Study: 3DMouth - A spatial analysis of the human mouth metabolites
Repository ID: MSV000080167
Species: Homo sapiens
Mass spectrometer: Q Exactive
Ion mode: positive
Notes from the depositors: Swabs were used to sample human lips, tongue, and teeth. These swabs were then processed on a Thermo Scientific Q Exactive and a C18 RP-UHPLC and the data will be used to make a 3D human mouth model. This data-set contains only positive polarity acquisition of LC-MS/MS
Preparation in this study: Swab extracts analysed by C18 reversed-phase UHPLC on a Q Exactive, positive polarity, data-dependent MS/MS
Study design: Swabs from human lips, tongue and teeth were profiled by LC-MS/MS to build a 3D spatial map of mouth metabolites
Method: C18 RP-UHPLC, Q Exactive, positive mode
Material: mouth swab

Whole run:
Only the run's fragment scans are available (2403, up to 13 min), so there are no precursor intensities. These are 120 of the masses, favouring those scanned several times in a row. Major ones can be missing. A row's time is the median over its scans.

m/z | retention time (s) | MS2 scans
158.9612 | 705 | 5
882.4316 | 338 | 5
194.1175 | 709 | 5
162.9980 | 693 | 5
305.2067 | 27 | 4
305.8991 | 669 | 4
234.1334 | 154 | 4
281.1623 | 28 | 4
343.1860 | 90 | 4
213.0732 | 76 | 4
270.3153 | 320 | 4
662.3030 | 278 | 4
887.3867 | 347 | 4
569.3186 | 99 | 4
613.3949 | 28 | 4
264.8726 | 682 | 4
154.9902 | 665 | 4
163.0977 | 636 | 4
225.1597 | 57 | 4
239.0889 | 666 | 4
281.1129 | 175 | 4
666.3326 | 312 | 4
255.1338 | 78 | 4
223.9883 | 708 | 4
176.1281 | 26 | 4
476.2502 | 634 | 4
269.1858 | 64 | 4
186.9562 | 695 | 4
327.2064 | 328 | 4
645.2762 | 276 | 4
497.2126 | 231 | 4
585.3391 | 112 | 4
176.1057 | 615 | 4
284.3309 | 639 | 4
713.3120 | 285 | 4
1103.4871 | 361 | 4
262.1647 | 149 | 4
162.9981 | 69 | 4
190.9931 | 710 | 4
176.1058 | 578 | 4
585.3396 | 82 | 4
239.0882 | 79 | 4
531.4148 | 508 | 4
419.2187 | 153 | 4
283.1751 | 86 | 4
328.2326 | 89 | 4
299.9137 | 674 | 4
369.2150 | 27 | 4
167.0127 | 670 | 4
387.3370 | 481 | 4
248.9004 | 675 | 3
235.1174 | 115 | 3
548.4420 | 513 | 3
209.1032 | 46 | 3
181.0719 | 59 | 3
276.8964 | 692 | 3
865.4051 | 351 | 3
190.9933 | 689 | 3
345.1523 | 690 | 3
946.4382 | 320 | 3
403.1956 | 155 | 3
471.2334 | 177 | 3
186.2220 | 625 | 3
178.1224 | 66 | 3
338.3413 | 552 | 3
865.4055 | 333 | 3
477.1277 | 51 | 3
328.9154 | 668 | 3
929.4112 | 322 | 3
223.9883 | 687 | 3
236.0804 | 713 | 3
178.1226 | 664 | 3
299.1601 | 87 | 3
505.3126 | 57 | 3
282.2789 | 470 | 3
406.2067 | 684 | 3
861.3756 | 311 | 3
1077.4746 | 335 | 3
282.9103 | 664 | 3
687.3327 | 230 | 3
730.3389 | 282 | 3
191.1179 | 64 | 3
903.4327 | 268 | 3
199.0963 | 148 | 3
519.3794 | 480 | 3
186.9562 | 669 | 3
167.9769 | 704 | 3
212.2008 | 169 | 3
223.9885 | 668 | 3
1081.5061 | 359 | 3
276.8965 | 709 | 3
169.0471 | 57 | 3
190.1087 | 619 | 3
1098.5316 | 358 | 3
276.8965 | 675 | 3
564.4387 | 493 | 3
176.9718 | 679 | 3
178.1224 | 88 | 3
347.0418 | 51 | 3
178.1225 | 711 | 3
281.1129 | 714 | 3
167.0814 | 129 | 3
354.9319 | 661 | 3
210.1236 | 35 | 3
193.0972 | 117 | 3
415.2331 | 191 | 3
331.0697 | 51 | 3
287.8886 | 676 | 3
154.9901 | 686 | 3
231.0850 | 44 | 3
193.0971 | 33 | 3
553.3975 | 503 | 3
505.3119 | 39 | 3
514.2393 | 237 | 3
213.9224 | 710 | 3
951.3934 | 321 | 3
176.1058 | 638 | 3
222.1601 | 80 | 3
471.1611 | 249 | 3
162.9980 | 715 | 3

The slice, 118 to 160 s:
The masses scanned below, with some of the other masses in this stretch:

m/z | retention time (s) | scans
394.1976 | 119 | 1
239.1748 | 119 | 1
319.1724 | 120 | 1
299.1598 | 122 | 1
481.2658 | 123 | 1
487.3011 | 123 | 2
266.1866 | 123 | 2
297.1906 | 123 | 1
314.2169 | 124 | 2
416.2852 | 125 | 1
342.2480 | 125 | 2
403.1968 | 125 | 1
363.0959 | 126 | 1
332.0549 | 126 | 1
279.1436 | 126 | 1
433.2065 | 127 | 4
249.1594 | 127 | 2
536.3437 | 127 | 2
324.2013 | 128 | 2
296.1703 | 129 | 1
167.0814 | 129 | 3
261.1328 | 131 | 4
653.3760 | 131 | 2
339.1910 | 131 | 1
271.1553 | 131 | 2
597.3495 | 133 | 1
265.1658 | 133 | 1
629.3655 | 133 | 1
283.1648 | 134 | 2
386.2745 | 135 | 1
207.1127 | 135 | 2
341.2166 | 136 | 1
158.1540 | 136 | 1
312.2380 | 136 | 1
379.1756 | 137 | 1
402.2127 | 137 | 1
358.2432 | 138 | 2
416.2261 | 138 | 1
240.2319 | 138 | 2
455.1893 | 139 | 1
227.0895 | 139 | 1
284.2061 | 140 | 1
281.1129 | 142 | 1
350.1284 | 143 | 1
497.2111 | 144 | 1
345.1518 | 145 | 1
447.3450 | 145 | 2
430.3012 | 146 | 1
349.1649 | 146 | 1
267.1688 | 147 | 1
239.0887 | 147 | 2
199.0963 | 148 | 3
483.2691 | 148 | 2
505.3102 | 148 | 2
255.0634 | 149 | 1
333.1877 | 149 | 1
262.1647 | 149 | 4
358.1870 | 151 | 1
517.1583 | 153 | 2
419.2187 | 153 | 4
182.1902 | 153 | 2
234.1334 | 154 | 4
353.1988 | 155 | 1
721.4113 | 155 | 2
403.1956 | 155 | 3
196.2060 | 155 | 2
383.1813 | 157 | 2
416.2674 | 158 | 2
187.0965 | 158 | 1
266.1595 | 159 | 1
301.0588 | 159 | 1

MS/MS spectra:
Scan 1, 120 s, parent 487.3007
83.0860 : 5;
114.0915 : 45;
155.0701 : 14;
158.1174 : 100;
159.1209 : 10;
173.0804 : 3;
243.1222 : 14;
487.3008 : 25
Tentative formulas, best first: C24H43N2O8+, score 0.27.

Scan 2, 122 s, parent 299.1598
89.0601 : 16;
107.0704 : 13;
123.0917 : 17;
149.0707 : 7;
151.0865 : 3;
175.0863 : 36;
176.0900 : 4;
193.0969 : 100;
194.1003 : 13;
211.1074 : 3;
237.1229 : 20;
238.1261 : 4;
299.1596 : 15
Best ion formula, uncertain: C14H23N2O5+.
Annotated peaks:
  89.0601: C4H9O2+
  107.0704: C4H11O3+
  123.0917: C7H11N2+
  149.0707: C8H9N2O+
  193.0969: C10H13N2O2+
  237.1229: C12H17N2O3+ (C2H6O2 lost)
  299.1596: C14H23N2O5+ (precursor)

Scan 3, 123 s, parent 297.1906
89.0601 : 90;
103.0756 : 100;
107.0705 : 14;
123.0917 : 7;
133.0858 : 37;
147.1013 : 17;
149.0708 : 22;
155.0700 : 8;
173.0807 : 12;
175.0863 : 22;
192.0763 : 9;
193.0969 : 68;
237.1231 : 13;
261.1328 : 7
[M+H]+ of C13H28O7; a weak lead is hexaethylene glycol monomethyl ether, COCCOCCOCCOCCOCCOCCO or something close to it. Class: Organooxygen compounds.
Annotated peaks:
  89.0601: C4H9O2+
  103.0756: C5H11O2+
  107.0705: C4H11O3+
  133.0858: C6H13O3+
  147.1013: C7H15O3+
Chance of each structure for C13H28O7 [M+H]+:
  hexaethylene glycol monomethyl ether, COCCOCCOCCOCCOCCOCCO 43%
  other 57%

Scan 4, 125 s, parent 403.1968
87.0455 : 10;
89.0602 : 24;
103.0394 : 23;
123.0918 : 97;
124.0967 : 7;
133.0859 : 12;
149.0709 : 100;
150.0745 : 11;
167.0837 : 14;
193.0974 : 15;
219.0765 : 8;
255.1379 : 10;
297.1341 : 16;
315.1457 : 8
Tentative formulas, best first: C20H27N4O5+, score 0.14. Low-mass fragments fit 89.0602 C4H9O2+, 87.0455 C4H7O2+. Possible markers: 89.0602 (polyethylene glycol unit).

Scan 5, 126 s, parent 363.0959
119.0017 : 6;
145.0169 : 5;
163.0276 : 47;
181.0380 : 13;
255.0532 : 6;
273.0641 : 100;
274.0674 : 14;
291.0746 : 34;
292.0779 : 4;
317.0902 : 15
Tentative formulas, best first: C16H19N4O2S2+, score 0.13. Neutral losses: CH2O2 to 317.0902.

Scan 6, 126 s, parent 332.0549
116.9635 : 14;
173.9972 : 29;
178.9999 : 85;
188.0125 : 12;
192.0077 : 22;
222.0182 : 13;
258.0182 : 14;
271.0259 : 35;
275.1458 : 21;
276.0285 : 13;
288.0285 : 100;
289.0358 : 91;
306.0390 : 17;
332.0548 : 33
Probably not a sample metabolite as such: iron adduct ion, FeC12H20O7+.

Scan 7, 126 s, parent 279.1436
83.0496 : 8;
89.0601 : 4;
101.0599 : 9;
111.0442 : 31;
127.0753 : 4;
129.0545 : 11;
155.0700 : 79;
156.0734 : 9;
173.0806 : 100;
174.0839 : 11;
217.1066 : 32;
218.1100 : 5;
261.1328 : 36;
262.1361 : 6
[M+H]+ of C12H22O7; a weak lead is O=C(CCCCC(=O)OCCOCCO)OCCO or something close to it. Class: Fatty Acyls.
Annotated peaks:
  83.0496: C5H7O+
  89.0601: C4H9O2+
  101.0599: C5H9O2+
  111.0442: C6H7O2+
  129.0545: C6H9O3+
  217.1066: C10H17O5+ (C2H6O2 lost)
  261.1328: C12H21O6+ (H2O lost)
Chance of each structure for C12H22O7 [M+H]+:
  O=C(CCCCC(=O)OCCOCCO)OCCO 27%
  6-[2-[2-(2-hydroxyethoxy)ethoxy]ethoxy]-6-oxohexanoic acid, O=C(O)CCCCC(=O)OCCOCCOCCO 3%
  other 70%

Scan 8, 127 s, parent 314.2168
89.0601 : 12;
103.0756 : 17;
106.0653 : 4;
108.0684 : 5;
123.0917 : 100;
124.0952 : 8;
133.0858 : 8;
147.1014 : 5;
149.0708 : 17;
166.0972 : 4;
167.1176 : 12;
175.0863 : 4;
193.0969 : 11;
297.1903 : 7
Appears at about the same time as scan 3, and together they fit one molecule, C13H28O7, as [M+H]+ there and [M+NH4]+ here. So this ion is probably C13H32NO7+.

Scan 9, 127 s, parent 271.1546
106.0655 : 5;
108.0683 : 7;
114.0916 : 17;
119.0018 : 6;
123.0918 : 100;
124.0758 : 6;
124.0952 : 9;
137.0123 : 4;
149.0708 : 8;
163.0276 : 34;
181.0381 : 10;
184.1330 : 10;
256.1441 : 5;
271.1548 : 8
Best ion formula, uncertain: C15H19N4O+.
Annotated peaks:
  106.0655: C7H8N+
  114.0916: C6H12NO+
  123.0918: C7H11N2+
  124.0758: C7H10NO+
  149.0708: C8H9N2O+
  271.1548: C15H19N4O+ (precursor)
Chance of each structure for C15H18N4O [M+H]+:
  1,3-bis(5-amino-2-methylphenyl)urea, Cc1ccc(N)cc1NC(=O)Nc1cc(N)ccc1C 23%
  1,3-bis(3-amino-4-methylphenyl)urea, Cc1ccc(NC(=O)Nc2ccc(C)c(N)c2)cc1N 7%
  other 70%

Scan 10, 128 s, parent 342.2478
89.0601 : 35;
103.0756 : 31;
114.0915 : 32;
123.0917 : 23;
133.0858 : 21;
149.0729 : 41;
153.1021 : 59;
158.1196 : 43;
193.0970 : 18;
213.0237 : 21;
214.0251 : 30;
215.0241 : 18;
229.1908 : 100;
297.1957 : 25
Best ion formula, uncertain: C15H36NO7+. This scan alone may not settle the call. Some main peaks are unassigned, so the spectrum may be mixed.

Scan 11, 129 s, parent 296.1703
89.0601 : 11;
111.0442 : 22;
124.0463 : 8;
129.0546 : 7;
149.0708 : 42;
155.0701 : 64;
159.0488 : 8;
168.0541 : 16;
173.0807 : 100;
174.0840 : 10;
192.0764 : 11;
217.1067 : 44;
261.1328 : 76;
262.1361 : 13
Appears at about the same time as scan 7, and the two masses fit one molecule, C12H22O7, as [M+H]+ there and [M+NH4]+ here. The ion is then C12H26NO7+.
Annotated peaks:
  89.0601: C4H9O2+
  111.0442: C6H7O2+
  129.0546: C6H9O3+
  217.1067: C10H17O5+
  261.1328: C12H21O6+ (H2O + NH3 lost)

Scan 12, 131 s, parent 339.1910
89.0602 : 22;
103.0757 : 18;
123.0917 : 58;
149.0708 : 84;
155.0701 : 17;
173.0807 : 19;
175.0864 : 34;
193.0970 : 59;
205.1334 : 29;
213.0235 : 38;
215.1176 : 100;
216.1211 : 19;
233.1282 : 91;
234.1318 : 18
Ion C17H27N2O5+, likely [M+H]+ of C17H26N2O5; structure open.
Annotated peaks:
  103.0757: C5H11O2+
  123.0917: C7H11N2+
  149.0708: C8H9N2O+
  175.0864: C10H11N2O+
  193.0970: C10H13N2O2+
  205.1334: C12H17N2O+
  233.1282: C13H17N2O2+

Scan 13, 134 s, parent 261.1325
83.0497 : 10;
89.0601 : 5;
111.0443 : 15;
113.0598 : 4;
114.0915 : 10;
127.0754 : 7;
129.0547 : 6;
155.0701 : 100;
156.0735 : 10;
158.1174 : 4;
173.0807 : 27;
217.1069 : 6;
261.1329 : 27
Probably not a sample metabolite as such: magnesium adduct ion, MgC12H19N3O2+.

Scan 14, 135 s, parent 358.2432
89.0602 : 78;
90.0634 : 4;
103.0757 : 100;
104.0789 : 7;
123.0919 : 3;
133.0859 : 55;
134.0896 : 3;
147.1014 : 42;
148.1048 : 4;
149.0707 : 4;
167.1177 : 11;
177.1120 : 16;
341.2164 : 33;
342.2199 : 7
Likely COCCOCCOCCOCCOCCOCCOCCO (C15H32O8, [M+NH4]+). Class: Organooxygen compounds.
Annotated peaks:
  89.0602: C4H9O2+
  103.0757: C5H11O2+ (*CCOCCOC)
  133.0859: C6H13O3+
  147.1014: C7H15O3+ (*CCOCCOCCOC)
  177.1120: C8H17O4+
  341.2164: C15H33O8+ (NH3 lost)
Chance of each structure for C15H32O8 [M+NH4]+:
  COCCOCCOCCOCCOCCOCCOCCO 76%
  other 24%

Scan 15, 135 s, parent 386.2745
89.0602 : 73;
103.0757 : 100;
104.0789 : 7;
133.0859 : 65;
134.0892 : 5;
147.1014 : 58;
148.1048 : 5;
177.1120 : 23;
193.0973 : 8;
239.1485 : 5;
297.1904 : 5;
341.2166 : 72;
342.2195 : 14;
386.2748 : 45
Best ion formula, uncertain: C17H40NO8+.
Annotated peaks:
  89.0602: C4H9O2+
  103.0757: C5H11O2+
  133.0859: C6H13O3+
  147.1014: C7H15O3+
  177.1120: C8H17O4+
  239.1485: C10H23O6+
  297.1904: C13H29O7+ (C4H11NO lost)
  341.2166: C15H33O8+ (C2H7N lost)
  386.2748: C17H40NO8+ (precursor)

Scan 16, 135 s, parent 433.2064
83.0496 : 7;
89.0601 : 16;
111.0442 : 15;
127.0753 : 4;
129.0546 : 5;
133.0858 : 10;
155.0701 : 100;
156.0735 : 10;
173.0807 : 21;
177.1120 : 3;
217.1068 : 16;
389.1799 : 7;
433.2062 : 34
[M+H]+ of C20H32O10; best candidate, uncertain: 1,4,7,14,17,20-hexaoxacyclohexacosane-8,13,21,26-tetrone, O=C1CCCCC(=O)OCCOCCOC(=O)CCCCC(=O)OCCOCCO1. Class: Carboxylic acids and derivatives.
Annotated peaks:
  83.0496: C5H7O+
  89.0601: C4H9O2+
  111.0442: C6H7O2+
  127.0753: C7H11O2+
  129.0546: C6H9O3+
  133.0858: C6H13O3+
  217.1068: C10H17O5+
  389.1799: C18H29O9+ (C2H4O lost)
  433.2062: C20H33O10+ (precursor)
Chance of each structure for C20H32O10 [M+H]+:
  1,4,7,14,17,20-hexaoxacyclohexacosane-8,13,21,26-tetrone, O=C1CCCCC(=O)OCCOCCOC(=O)CCCCC(=O)OCCOCCO1 66%
  other 34%

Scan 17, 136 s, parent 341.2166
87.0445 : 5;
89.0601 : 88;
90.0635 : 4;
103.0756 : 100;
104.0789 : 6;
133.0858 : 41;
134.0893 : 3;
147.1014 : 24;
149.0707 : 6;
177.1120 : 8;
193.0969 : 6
Comes out with scan 14, and the two masses fit one molecule, C15H32O8, as [M+NH4]+ there and [M+H]+ here. [M+H]+ of C15H32O8; a weak lead is COCCOCCOCCOCCOCCOCCOCCO or something close to it. Class: Organooxygen compounds.
Annotated peaks:
  87.0445: C4H7O2+
  89.0601: C4H9O2+
  103.0756: C5H11O2+
  133.0858: C6H13O3+
  147.1014: C7H15O3+
  177.1120: C8H17O4+
Chance of each structure for C15H32O8 [M+H]+:
  COCCOCCOCCOCCOCCOCCOCCO 41%
  other 59%

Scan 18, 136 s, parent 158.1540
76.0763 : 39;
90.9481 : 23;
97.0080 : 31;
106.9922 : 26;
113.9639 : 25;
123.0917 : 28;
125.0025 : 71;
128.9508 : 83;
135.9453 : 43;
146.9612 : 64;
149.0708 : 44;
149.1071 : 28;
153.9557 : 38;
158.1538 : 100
Ion C9H20NO+, likely [M+H]+ of C9H19NO; structure open. Some main peaks are unassigned, so the spectrum may be mixed.

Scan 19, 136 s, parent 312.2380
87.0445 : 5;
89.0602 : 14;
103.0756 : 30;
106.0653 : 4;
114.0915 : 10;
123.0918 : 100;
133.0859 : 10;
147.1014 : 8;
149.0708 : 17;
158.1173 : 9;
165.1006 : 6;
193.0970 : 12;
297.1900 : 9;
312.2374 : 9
Low-mass fragments fit 89.0602 C4H9O2+, 87.0445 C4H7O2+.

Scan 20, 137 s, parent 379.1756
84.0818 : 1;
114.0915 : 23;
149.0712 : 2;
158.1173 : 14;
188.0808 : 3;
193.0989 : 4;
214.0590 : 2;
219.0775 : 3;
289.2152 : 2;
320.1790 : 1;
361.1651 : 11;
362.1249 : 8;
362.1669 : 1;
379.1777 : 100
Appears at about the same time as scan 14, and the two masses fit one molecule, C15H32O8, as [M+NH4]+ there and [M+K]+ here. Going by this scan only: Best ion formula, uncertain: C19H24N4NaO3+.
Annotated peaks:
  114.0915: C6H12NO+
  149.0712: C8H9N2O+
  158.1173: C8H16NO2+
  214.0590: C9H9N3NaO2+
  361.1651: C19H22N4NaO2+ (H2O lost)
  379.1777: C19H24N4NaO3+ (precursor)

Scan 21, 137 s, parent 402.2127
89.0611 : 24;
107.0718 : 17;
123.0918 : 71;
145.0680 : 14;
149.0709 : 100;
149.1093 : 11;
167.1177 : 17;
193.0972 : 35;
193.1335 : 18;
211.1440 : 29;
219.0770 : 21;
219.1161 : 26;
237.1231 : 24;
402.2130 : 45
Low-mass fragments fit 89.0611 C4H9O2+. Possible markers: 89.0611 (polyethylene glycol unit).

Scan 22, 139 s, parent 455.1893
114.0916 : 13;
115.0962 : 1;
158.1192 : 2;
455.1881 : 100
Best ion formula, uncertain: C20H32NaO10+. This ion alone may not settle the call.

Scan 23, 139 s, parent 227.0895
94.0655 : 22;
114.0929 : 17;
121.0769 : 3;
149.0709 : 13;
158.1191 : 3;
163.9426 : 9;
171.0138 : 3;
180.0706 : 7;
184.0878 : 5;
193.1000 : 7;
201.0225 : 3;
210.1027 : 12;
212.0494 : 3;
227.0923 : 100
Ion formula C9H16NaO5+; adduct and structure open. This ion alone may not settle the call.

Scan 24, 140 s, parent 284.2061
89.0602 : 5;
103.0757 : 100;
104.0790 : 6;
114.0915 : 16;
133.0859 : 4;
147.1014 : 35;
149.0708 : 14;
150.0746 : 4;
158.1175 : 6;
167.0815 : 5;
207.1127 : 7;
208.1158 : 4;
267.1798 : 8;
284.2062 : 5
Likely 2,5,8,11,14,17-Hexaoxaoctadecane, COCCOCCOCCOCCOCCOC (C12H26O6, [M+NH4]+).
Annotated peaks:
  89.0602: C4H9O2+ (*COCCOC)
  103.0757: C5H11O2+ (*CCOCCOC)
  147.1014: C7H15O3+ (*CCOCCOCCOC)
  267.1798: C12H27O6+ (NH3 lost)
  284.2062: C12H30NO6+ (precursor)
Chance of each structure for C12H26O6 [M+NH4]+:
  2,5,8,11,14,17-Hexaoxaoctadecane, COCCOCCOCCOCCOCCOC 81%
  other 19%

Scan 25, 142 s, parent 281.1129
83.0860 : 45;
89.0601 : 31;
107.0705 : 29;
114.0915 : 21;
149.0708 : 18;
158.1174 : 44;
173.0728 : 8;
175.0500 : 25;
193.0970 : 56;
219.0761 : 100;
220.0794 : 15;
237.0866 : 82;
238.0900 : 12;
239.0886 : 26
Tentative formulas, best first: C13H17N2O5+, score 0.39. Neutral losses: C5H8O4 to 149.0708. Low-mass fragments fit 89.0601 C4H9O2+, 83.0860 C6H11+. Possible markers: 89.0601 (polyethylene glycol unit).

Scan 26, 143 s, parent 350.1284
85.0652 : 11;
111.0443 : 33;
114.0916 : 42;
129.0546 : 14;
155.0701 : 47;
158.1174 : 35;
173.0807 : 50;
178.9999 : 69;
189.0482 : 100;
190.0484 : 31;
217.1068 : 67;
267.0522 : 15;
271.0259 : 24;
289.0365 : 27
Tentative formulas, best first: C14H24NO7S+, score 0.14.

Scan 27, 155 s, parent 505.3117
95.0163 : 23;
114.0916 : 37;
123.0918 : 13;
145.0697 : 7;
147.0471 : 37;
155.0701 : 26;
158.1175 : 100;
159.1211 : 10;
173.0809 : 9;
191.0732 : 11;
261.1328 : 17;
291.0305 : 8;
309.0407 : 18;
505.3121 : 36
Best ion formula, uncertain: C22H47O12+. What was isolated is the M+2 isotope of that ion.

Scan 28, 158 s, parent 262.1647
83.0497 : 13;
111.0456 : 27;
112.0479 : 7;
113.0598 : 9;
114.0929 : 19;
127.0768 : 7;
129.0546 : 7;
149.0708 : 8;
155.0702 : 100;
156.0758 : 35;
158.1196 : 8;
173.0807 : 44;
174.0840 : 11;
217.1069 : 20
Best ion formula, uncertain: C12H24NO5+. This scan alone may not settle the call.

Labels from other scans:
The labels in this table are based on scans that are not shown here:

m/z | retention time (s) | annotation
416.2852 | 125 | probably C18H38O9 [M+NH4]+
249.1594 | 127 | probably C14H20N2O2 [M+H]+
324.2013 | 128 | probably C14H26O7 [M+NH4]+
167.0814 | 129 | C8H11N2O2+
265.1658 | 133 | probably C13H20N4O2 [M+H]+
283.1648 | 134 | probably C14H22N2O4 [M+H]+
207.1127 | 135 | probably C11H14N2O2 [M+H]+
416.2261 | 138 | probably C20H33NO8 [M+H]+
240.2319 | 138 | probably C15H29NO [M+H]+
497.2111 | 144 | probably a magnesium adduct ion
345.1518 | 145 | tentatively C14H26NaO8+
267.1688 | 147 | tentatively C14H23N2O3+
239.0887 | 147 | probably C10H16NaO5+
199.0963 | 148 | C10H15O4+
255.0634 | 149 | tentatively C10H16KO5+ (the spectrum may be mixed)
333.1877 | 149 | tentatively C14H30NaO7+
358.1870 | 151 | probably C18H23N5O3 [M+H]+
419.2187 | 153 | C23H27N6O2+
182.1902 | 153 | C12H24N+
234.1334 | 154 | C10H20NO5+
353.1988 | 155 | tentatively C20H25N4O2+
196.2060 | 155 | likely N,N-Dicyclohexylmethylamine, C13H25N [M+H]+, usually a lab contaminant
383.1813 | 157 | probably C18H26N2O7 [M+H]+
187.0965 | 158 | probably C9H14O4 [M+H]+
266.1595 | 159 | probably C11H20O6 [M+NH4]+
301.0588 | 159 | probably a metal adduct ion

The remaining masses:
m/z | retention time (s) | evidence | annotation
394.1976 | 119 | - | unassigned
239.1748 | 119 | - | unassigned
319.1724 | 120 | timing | probably [M+Na]+ of the molecule that gives 297.1906 (tentatively hexaethylene glycol monomethyl ether or an isomer), usually a lab contaminant
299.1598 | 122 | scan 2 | tentatively C14H23N2O5+
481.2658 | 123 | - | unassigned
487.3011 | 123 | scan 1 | unassigned
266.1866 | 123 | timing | probably [M+NH4]+ of the molecule that gives 249.1594 (C14H20N2O2)
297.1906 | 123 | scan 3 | tentatively hexaethylene glycol monomethyl ether or an isomer, C13H28O7 [M+H]+, usually a lab contaminant
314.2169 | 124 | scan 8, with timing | probably [M+NH4]+ of the molecule that gives 297.1906 (tentatively hexaethylene glycol monomethyl ether or an isomer), usually a lab contaminant
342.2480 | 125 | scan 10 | tentatively C15H36NO7+ (the spectrum may be mixed), in a PEG-type series, so probably a contaminant
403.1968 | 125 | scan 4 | unassigned
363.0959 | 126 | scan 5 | unassigned
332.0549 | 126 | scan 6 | probably an iron adduct ion
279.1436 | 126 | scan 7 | tentatively O=C(CCCCC(=O)OCCOCCO)OCCO or an isomer, C12H22O7 [M+H]+, usually a lab contaminant
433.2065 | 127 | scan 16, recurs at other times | tentatively 1,4,7,14,17,20-hexaoxacyclohexacosane-8,13,21,26-tetrone, C20H32O10 [M+H]+, usually a lab contaminant (perhaps background, or a peak's tail)
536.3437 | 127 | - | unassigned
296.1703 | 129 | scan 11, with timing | probably [M+NH4]+ of the molecule that gives 279.1436 (tentatively O=C(CCCCC(=O)OCCOCCO)OCCO or an isomer), usually a lab contaminant
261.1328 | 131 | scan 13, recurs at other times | probably a magnesium adduct ion (perhaps background, or a peak's tail)
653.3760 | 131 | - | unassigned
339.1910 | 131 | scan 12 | probably C17H26N2O5 [M+H]+
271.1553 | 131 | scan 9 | tentatively C15H19N4O+
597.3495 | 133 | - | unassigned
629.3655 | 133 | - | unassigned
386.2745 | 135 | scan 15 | tentatively C17H40NO8+, in a PEG-type series, so probably a contaminant
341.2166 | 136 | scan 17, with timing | probably [M+H]+ of the molecule that gives 358.2432 (likely COCCOCCOCCOCCOCCOCCOCCO), usually a lab contaminant
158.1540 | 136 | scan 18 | probably C9H19NO [M+H]+ (the spectrum may be mixed)
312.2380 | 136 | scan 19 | unassigned
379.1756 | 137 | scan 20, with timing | tentatively C19H24N4NaO3+, though it may just be [M+K]+ of the molecule that gives 358.2432 (likely COCCOCCOCCOCCOCCOCCOCCO), usually a lab contaminant
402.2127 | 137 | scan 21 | unassigned
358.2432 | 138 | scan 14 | likely COCCOCCOCCOCCOCCOCCOCCO, C15H32O8 [M+NH4]+, usually a lab contaminant
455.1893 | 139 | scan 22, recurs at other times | tentatively C20H32NaO10+ (perhaps background, or a peak's tail)
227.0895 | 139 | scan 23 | probably C9H16NaO5+
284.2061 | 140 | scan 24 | likely 2,5,8,11,14,17-Hexaoxaoctadecane, C12H26O6 [M+NH4]+, usually a lab contaminant
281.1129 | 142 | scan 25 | unassigned
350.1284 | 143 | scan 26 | unassigned
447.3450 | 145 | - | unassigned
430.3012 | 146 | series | probably a PEG-type polymer or detergent, one of a series with steps of C2H4O
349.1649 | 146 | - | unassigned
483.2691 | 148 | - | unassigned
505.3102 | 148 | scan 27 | perhaps an isotope peak of C22H47O12+
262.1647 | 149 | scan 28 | tentatively C12H24NO5+
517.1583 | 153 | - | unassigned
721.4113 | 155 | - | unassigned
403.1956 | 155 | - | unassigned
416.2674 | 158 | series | probably a PEG-type polymer or detergent, one of a series with steps of C2H4O

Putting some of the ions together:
- At 123 s, 3 masses probably come from one molecule, tentatively hexaethylene glycol monomethyl ether or an isomer (C13H28O7), usually a lab contaminant: 297.1906 [M+H]+, 319.1724 [M+Na]+ and 314.2169 [M+NH4]+.
- At 126 s, 2 masses probably come from one molecule, tentatively O=C(CCCCC(=O)OCCOCCO)OCCO or an isomer (C12H22O7), usually a lab contaminant: 279.1436 [M+H]+ and 296.1703 [M+NH4]+.
- At 127 s, 2 masses probably come from one molecule, C14H20N2O2: 249.1594 [M+H]+ and 266.1866 [M+NH4]+.
- At 138 s, 2 masses probably come from one molecule, likely COCCOCCOCCOCCOCCOCCOCCO (C15H32O8), usually a lab contaminant: 358.2432 [M+NH4]+ and 341.2166 [M+H]+.